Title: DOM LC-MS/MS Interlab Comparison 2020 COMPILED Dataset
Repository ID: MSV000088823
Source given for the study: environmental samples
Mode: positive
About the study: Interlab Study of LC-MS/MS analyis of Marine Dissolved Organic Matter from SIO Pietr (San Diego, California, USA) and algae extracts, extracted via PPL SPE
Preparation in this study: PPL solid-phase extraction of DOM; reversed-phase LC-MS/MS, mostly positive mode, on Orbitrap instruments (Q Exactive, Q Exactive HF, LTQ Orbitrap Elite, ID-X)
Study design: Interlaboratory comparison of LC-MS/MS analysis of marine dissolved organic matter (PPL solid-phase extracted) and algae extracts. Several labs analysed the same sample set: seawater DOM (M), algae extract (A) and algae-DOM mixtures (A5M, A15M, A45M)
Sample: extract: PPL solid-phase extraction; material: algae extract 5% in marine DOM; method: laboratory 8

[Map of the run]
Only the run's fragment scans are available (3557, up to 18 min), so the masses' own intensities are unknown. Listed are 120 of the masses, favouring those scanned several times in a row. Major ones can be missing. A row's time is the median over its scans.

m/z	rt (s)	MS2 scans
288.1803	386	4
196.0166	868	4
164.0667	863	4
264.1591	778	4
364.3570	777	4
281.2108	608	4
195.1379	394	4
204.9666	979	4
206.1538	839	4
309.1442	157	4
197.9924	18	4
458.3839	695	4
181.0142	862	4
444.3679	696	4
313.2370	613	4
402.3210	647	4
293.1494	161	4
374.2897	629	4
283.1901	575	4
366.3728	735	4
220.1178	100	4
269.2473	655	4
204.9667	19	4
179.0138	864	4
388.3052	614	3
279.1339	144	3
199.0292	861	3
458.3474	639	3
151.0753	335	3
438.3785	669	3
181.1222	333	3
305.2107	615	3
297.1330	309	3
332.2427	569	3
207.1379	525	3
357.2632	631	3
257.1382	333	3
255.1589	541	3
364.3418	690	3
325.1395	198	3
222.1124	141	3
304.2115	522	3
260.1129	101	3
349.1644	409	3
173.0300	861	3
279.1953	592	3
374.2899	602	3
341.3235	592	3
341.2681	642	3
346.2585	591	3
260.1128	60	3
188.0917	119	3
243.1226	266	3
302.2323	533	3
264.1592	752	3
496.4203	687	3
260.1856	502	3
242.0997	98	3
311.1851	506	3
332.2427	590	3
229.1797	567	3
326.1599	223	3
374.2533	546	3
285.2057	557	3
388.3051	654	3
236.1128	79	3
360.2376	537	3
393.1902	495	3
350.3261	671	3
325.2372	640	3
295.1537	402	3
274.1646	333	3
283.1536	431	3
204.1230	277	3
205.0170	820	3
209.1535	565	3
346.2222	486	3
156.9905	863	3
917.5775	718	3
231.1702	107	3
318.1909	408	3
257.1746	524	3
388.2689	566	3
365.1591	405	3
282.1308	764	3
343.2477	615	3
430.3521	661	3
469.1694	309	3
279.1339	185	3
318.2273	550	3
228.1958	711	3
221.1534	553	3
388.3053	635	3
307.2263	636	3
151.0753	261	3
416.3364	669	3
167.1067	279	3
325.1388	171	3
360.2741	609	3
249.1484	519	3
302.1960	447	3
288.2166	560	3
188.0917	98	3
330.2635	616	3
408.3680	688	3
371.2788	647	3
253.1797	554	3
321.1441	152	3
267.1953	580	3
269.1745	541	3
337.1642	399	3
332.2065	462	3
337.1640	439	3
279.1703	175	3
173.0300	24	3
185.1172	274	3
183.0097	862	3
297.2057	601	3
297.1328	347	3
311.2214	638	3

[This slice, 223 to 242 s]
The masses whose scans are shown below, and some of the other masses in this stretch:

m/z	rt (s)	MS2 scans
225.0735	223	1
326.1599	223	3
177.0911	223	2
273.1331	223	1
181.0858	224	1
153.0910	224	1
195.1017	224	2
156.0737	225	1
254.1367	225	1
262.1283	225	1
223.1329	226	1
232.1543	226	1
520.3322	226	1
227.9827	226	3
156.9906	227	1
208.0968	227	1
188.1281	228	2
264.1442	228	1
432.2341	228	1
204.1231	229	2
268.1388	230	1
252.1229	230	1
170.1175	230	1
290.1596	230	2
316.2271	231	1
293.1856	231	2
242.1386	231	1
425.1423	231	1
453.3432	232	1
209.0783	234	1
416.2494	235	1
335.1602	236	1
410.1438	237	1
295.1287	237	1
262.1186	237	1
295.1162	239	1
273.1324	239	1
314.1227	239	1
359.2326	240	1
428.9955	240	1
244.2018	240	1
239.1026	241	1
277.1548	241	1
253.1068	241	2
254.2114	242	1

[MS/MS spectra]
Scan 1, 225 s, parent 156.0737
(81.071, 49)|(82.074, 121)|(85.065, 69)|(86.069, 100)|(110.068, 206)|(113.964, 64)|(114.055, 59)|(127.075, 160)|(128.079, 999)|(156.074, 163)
Ion formula C8H11O3+; adduct and structure open. The selected precursor is its M+1 isotope peak.

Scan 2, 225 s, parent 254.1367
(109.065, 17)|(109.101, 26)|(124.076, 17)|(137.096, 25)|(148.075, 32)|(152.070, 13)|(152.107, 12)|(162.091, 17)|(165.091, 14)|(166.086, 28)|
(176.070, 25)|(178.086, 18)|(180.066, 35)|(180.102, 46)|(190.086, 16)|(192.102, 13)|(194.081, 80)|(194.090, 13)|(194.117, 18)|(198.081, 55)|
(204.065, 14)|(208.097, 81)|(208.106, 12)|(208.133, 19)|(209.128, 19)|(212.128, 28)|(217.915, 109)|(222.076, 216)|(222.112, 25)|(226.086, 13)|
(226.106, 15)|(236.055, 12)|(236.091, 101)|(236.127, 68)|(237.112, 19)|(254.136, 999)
Best ion formula, uncertain: C11H21NNaO4+. This ion alone may not settle the call.

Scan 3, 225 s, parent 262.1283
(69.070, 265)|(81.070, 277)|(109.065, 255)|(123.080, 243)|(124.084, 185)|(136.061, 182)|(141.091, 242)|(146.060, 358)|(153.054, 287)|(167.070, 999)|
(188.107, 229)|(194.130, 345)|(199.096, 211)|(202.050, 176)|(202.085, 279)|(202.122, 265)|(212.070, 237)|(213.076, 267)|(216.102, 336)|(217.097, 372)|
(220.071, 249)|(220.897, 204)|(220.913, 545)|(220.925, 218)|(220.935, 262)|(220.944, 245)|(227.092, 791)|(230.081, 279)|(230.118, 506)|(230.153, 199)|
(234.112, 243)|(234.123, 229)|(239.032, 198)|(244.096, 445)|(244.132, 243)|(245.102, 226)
Best ion formula, uncertain: C11H20NO6+.

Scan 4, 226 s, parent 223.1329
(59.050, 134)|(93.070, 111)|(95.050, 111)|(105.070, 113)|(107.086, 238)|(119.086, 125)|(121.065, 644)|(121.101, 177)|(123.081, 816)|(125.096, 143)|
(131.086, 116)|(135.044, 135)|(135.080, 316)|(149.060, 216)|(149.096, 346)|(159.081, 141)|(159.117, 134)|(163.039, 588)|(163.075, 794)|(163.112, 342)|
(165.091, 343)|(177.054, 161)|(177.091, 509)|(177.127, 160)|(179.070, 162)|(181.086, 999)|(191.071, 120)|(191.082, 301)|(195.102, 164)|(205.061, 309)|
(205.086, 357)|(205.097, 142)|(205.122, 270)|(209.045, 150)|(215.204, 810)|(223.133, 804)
C13H19O3+; most likely C13H18O3 as [M+H]+. No structure assigned. (p = 0.77).
Assigned peaks: 59.050 C3H7O+; 93.070 C7H9+; 95.050 C6H7O+; 105.070 C8H9+; 107.086 C8H11+; 119.086 C9H11+; 121.065 C8H9O+; 121.101 C9H13+; 123.081 C8H11O+; 125.096 C8H13O+; 131.086 C10H11+; 135.044 C8H7O2+; 135.080 C9H11O+; 149.060 C9H9O2+; 149.096 C10H13O+; 159.081 C11H11O+; 159.117 C12H15+; 163.075 C10H11O2+; 163.112 C11H15O+; 165.091 C10H13O2+; 177.091 C11H13O2+; 177.127 C12H17O+; 179.070 C10H11O3+; 181.086 C10H13O3+; 195.102 C11H15O3+; 205.122 C13H17O2+; 223.133 precursor

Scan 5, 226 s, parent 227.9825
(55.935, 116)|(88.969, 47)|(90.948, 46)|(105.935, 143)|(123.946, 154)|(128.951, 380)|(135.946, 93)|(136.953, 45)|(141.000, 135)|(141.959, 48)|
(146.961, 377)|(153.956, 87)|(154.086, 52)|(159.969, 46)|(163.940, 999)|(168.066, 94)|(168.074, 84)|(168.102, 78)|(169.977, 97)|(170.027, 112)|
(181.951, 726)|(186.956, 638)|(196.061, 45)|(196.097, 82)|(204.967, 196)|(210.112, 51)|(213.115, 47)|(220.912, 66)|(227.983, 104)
Likely inorganic or metal-containing ion. (p = 0.80)

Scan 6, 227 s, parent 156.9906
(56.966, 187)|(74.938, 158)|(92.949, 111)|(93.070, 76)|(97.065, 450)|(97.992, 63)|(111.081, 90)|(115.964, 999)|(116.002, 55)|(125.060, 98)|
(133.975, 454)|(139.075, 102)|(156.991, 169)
Likely inorganic or metal-containing ion. (p = 0.80)

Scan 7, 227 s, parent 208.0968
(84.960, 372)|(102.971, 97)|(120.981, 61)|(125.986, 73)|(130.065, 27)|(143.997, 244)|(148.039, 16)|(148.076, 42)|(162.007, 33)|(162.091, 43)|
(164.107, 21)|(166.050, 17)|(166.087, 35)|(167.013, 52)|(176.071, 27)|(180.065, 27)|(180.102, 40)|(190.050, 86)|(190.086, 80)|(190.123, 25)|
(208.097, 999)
Best ion formula, uncertain: C11H14NO3+. This ion alone may not settle the call.

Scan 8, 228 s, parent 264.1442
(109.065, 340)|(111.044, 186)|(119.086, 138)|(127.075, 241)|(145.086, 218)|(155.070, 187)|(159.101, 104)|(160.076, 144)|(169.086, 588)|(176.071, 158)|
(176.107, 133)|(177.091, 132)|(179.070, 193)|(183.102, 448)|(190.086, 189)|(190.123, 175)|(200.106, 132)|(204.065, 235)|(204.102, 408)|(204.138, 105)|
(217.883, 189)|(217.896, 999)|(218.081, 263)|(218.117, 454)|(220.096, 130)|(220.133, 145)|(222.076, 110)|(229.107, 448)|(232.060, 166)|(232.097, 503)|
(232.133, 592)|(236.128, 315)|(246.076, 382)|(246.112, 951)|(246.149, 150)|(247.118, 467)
Best ion formula, uncertain: C11H22NO6+.

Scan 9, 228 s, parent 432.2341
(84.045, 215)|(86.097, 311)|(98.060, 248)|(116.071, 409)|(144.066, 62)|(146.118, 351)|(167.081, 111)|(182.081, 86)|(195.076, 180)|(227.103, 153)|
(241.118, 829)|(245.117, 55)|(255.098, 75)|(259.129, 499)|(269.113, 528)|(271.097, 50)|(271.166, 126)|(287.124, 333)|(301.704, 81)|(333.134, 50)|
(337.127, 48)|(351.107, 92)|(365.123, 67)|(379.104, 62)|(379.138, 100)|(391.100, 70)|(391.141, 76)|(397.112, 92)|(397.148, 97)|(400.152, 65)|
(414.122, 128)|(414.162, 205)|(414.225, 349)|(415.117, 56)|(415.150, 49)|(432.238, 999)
Formula candidates: C19H34N3O8+, score 0.80. Top candidate: [M+H]+ of C19H33N3O8. Under C19H34N3O8+: fragments: 414.225 C19H32N3O7+, 287.124 C12H19N2O6+, 271.166 C13H23N2O4+, 271.097 C16H15O4+, 269.113 C12H17N2O5+, 259.129 C11H19N2O5+, 255.098 C11H15N2O5+, 241.118 C11H17N2O4+, 227.103 C10H15N2O4+, 195.076 C9H11N2O3+, 182.081 C9H12NO3+, 167.081 C8H11N2O2+, 146.118 C7H16NO2+, 144.066 C6H10NO3+, 116.071 C5H10NO2+, 98.060 C5H8NO+, 86.097 C5H12N+, 84.045 C4H6NO+. Precursor loses H2O to 414.225.

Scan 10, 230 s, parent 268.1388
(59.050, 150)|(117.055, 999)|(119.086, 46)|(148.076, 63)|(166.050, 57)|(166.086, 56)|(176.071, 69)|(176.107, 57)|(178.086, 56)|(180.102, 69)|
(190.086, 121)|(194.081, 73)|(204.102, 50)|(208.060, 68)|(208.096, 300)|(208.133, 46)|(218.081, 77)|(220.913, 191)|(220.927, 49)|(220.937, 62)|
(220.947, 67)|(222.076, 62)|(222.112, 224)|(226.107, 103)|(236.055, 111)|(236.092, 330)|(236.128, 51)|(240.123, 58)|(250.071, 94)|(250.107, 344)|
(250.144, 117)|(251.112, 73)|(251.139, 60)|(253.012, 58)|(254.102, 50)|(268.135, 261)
C10H22NO7+; most likely C10H18O7 as [M+NH4]+. No structure assigned.

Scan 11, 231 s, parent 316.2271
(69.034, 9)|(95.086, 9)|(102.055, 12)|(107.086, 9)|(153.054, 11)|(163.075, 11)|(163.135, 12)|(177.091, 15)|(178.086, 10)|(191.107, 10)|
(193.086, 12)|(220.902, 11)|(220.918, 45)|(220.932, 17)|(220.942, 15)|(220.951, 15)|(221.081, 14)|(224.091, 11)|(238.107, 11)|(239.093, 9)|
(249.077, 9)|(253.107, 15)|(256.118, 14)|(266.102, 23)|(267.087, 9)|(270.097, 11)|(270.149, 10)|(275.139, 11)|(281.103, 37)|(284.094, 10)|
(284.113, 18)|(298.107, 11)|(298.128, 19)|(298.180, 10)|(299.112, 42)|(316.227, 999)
Best ion formula, uncertain: C20H30NO2+.

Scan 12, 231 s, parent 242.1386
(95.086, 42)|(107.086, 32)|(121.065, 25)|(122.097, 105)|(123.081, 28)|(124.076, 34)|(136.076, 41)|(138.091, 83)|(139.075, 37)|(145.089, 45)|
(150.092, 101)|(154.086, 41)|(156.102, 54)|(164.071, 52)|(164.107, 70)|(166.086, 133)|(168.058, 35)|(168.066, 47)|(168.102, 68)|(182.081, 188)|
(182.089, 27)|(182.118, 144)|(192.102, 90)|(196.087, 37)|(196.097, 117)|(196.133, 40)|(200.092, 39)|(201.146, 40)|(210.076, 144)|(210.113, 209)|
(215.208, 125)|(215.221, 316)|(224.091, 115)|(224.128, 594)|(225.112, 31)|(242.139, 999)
C12H20NO4+; most likely C12H19NO4 as [M+H]+. No structure assigned. (p = 0.86).
Assigned peaks: 95.086 C7H11+; 107.086 C8H11+; 121.065 C8H9O+; 122.097 C8H12N+; 123.081 C8H11O+; 124.076 C7H10NO+; 136.076 C8H10NO+; 138.091 C8H12NO+; 139.075 C8H11O2+; 150.092 C9H12NO+; 154.086 C8H12NO2+; 156.102 C8H14NO2+; 164.071 C9H10NO2+; 164.107 C10H14NO+; 166.086 C9H12NO2+; 168.066 C8H10NO3+; 168.102 C9H14NO2+; 182.081 C9H12NO3+; 182.118 C10H16NO2+; 192.102 C11H14NO2+; 196.097 C10H14NO3+; 196.133 C11H18NO2+; 200.092 C9H14NO4+; 210.113 C11H16NO3+; 224.128 C12H18NO3+; 225.112 C12H17O4+; 242.139 precursor

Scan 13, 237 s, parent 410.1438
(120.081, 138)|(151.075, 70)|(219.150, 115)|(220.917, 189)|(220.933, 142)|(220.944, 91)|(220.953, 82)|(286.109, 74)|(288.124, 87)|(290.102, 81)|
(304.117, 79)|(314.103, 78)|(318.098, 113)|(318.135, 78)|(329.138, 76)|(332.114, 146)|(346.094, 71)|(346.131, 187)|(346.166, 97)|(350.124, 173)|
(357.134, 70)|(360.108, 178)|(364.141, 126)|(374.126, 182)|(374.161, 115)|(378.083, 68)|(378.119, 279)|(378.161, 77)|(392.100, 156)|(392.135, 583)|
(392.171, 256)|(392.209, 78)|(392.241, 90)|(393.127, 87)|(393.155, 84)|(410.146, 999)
Best ion formula, uncertain: C19H24NO9+. (p = 0.71).
Assigned peaks: 120.081 C8H10N+; 151.075 C9H11O2+; 286.109 C16H16NO4+; 288.124 C16H18NO4+; 290.102 C15H16NO5+; 304.117 C13H20O8+•; 314.103 C17H16NO5+; 318.098 C16H16NO6+; 318.135 C17H20NO5+; 332.114 C17H18NO6+; 346.094 C17H16NO7+; 350.124 C17H20NO7+; 360.108 C18H18NO7+; 364.141 C18H22NO7+; 378.119 C18H20NO8+; 392.135 C19H22NO8+; 410.146 precursor

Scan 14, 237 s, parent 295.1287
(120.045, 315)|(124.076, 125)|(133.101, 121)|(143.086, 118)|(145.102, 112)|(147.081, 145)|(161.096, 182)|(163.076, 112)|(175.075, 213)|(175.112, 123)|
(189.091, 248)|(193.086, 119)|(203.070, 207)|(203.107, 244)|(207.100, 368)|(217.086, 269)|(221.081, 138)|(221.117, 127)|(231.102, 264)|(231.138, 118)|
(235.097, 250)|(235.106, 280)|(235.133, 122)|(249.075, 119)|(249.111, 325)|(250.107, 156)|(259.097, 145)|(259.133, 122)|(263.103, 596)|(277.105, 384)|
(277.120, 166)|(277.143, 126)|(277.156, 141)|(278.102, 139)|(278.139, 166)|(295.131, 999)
C14H19N2O5+; most likely C14H18N2O5 as [M+H]+. No structure assigned. (p = 0.80).
Assigned peaks: 120.045 C7H6NO+; 124.076 C7H10NO+; 133.101 C10H13+; 143.086 C11H11+; 145.102 C11H13+; 147.081 C10H11O+; 161.096 C11H13O+; 163.076 C10H11O2+; 175.075 C11H11O2+; 175.112 C12H15O+; 189.091 C12H13O2+; 193.086 C11H13O3+; 203.070 C12H11O3+; 203.107 C13H15O2+; 217.086 C13H13O3+; 221.081 C12H13O4+; 221.117 C13H17O3+; 235.097 C13H15O4+; 249.075 C13H13O5+; 250.107 C13H16NO4+; 263.103 C13H15N2O4+; 277.120 C14H17N2O4+; 278.102 C14H16NO5+; 295.131 precursor

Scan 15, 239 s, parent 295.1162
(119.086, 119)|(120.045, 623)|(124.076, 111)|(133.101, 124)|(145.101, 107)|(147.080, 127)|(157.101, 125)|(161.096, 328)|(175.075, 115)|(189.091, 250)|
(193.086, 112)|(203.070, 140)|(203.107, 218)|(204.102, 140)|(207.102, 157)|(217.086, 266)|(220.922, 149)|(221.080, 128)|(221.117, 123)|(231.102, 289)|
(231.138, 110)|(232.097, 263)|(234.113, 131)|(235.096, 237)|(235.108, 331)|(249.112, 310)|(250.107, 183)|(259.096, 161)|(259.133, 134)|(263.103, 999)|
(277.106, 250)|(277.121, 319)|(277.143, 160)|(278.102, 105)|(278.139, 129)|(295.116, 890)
Formula candidates: C14H16N4NaO2+, score 0.13. Precursor loses H2O to 277.106, CH2O2 to 249.112, C2H4O2 to 235.096, CH2O2 + H2O to 231.102. By mass alone: 157.101 C12H13+, 145.101 C11H13+, 133.101 C10H13+, 124.076 C7H10NO+, 119.086 C9H11+.

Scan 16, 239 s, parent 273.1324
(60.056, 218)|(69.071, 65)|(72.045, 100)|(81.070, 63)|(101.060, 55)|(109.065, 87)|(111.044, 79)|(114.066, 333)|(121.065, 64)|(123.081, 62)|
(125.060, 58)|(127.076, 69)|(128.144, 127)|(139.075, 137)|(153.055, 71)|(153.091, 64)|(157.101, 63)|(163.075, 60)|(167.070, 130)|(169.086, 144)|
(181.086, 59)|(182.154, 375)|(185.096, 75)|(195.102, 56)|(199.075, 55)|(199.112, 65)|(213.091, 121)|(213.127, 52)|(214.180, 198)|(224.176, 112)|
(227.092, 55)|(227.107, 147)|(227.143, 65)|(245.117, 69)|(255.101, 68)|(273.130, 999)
Precursor loses C2H6O to 227.092, C6H10O4 to 127.076. By mass alone: 157.101 C12H13+, 153.055 C8H9O3+, 127.076 C7H11O2+, 125.060 C7H9O2+, 123.081 C8H11O+, 121.065 C8H9O+, 114.066 C4H8N3O+, 111.044 C6H7O2+, 109.065 C7H9O+, 101.060 C5H9O2+, 81.070 C6H9+, 72.045 C3H6NO+, 69.071 C5H9+.

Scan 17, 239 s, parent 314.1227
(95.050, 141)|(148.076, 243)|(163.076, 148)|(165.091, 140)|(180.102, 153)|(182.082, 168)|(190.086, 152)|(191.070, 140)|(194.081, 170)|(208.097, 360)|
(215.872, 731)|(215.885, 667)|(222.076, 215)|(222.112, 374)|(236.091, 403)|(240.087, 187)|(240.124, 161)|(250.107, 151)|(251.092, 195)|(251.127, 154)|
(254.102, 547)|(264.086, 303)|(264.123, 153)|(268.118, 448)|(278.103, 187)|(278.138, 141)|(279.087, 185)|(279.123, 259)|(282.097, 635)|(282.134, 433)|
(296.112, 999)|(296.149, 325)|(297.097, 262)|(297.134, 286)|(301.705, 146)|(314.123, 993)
Best ion formula, uncertain: C14H20NO7+. (p = 0.81).
Assigned peaks: 95.050 C6H7O+; 148.076 C9H10NO+; 163.076 C10H11O2+; 165.091 C10H13O2+; 180.102 C10H14NO2+; 182.082 C9H12NO3+; 190.086 C11H12NO2+; 191.070 C11H11O3+; 194.081 C10H12NO3+; 208.097 C11H14NO3+; 222.076 C11H12NO4+; 222.112 C12H16NO3+; 240.087 C11H14NO5+; 240.124 C12H18NO4+; 251.092 C13H15O5+; 254.102 C12H16NO5+; 268.118 C13H18NO5+; 278.103 C14H16NO5+; 279.087 C14H15O6+; 282.097 C13H16NO6+; 297.097 C14H17O7+; 314.123 precursor

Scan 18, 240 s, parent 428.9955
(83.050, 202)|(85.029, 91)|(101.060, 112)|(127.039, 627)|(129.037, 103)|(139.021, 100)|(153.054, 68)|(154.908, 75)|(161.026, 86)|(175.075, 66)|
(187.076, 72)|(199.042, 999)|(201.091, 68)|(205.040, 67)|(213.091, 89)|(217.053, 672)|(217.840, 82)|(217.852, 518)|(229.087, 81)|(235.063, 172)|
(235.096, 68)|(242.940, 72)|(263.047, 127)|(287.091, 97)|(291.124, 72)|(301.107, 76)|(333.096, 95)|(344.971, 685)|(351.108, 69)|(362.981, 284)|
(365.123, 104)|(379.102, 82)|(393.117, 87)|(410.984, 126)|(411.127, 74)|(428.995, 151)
By mass alone: 127.039 C6H7O3+, 101.060 C5H9O2+, 85.029 C4H5O2+, 83.050 C5H7O+.

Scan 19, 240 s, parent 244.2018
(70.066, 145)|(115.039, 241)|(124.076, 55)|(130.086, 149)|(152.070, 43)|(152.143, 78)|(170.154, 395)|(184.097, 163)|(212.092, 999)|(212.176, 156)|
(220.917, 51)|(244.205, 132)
Precursor loses CH4O to 212.176. By mass alone: 152.143 C10H18N+, 130.086 C6H12NO2+, 70.066 C4H8N+.

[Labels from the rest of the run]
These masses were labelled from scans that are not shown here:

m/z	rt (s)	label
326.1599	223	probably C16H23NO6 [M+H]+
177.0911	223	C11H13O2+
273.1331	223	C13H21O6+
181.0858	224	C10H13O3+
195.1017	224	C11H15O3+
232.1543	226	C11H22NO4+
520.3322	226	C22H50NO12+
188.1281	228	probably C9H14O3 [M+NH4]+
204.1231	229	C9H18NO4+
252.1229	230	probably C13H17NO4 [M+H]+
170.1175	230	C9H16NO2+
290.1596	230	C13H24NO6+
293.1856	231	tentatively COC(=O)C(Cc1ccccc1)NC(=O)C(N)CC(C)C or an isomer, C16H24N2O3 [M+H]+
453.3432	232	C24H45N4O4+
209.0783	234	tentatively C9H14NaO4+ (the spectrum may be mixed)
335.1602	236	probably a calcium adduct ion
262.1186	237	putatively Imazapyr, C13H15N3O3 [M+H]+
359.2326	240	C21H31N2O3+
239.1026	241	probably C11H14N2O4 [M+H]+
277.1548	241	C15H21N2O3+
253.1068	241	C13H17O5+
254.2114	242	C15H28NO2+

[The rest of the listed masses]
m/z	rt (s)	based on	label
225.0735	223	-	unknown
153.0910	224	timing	probably [M+H-H2O]+ of the molecule that gives 188.1281 (C9H14O3)
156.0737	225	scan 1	perhaps an isotope peak of C8H11O3+
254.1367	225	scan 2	tentatively C11H21NNaO4+
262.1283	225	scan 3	tentatively C11H20NO6+
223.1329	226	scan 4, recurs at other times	probably C13H18O3 [M+H]+ (perhaps background, or a peak's tail)
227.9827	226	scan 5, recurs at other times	probably an inorganic or metal-containing ion (perhaps background, or a peak's tail)
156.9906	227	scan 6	probably an inorganic or metal-containing ion
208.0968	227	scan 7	tentatively C11H14NO3+
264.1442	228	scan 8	tentatively C11H22NO6+
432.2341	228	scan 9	unknown
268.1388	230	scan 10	probably C10H18O7 [M+NH4]+
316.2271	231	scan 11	tentatively C20H30NO2+
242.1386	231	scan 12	probably C12H19NO4 [M+H]+
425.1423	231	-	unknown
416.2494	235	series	likely a PEG-type polymer or detergent, in a series with steps of C2H4O
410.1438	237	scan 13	tentatively C19H24NO9+
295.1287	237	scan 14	probably C14H18N2O5 [M+H]+
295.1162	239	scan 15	unknown
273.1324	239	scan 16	unknown
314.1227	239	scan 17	tentatively C14H20NO7+
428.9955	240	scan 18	unknown
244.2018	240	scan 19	unknown

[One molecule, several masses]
- At 228 s, 2 masses probably come from one molecule, C9H14O3: 188.1281 [M+NH4]+ and 153.0910 [M+H-H2O]+.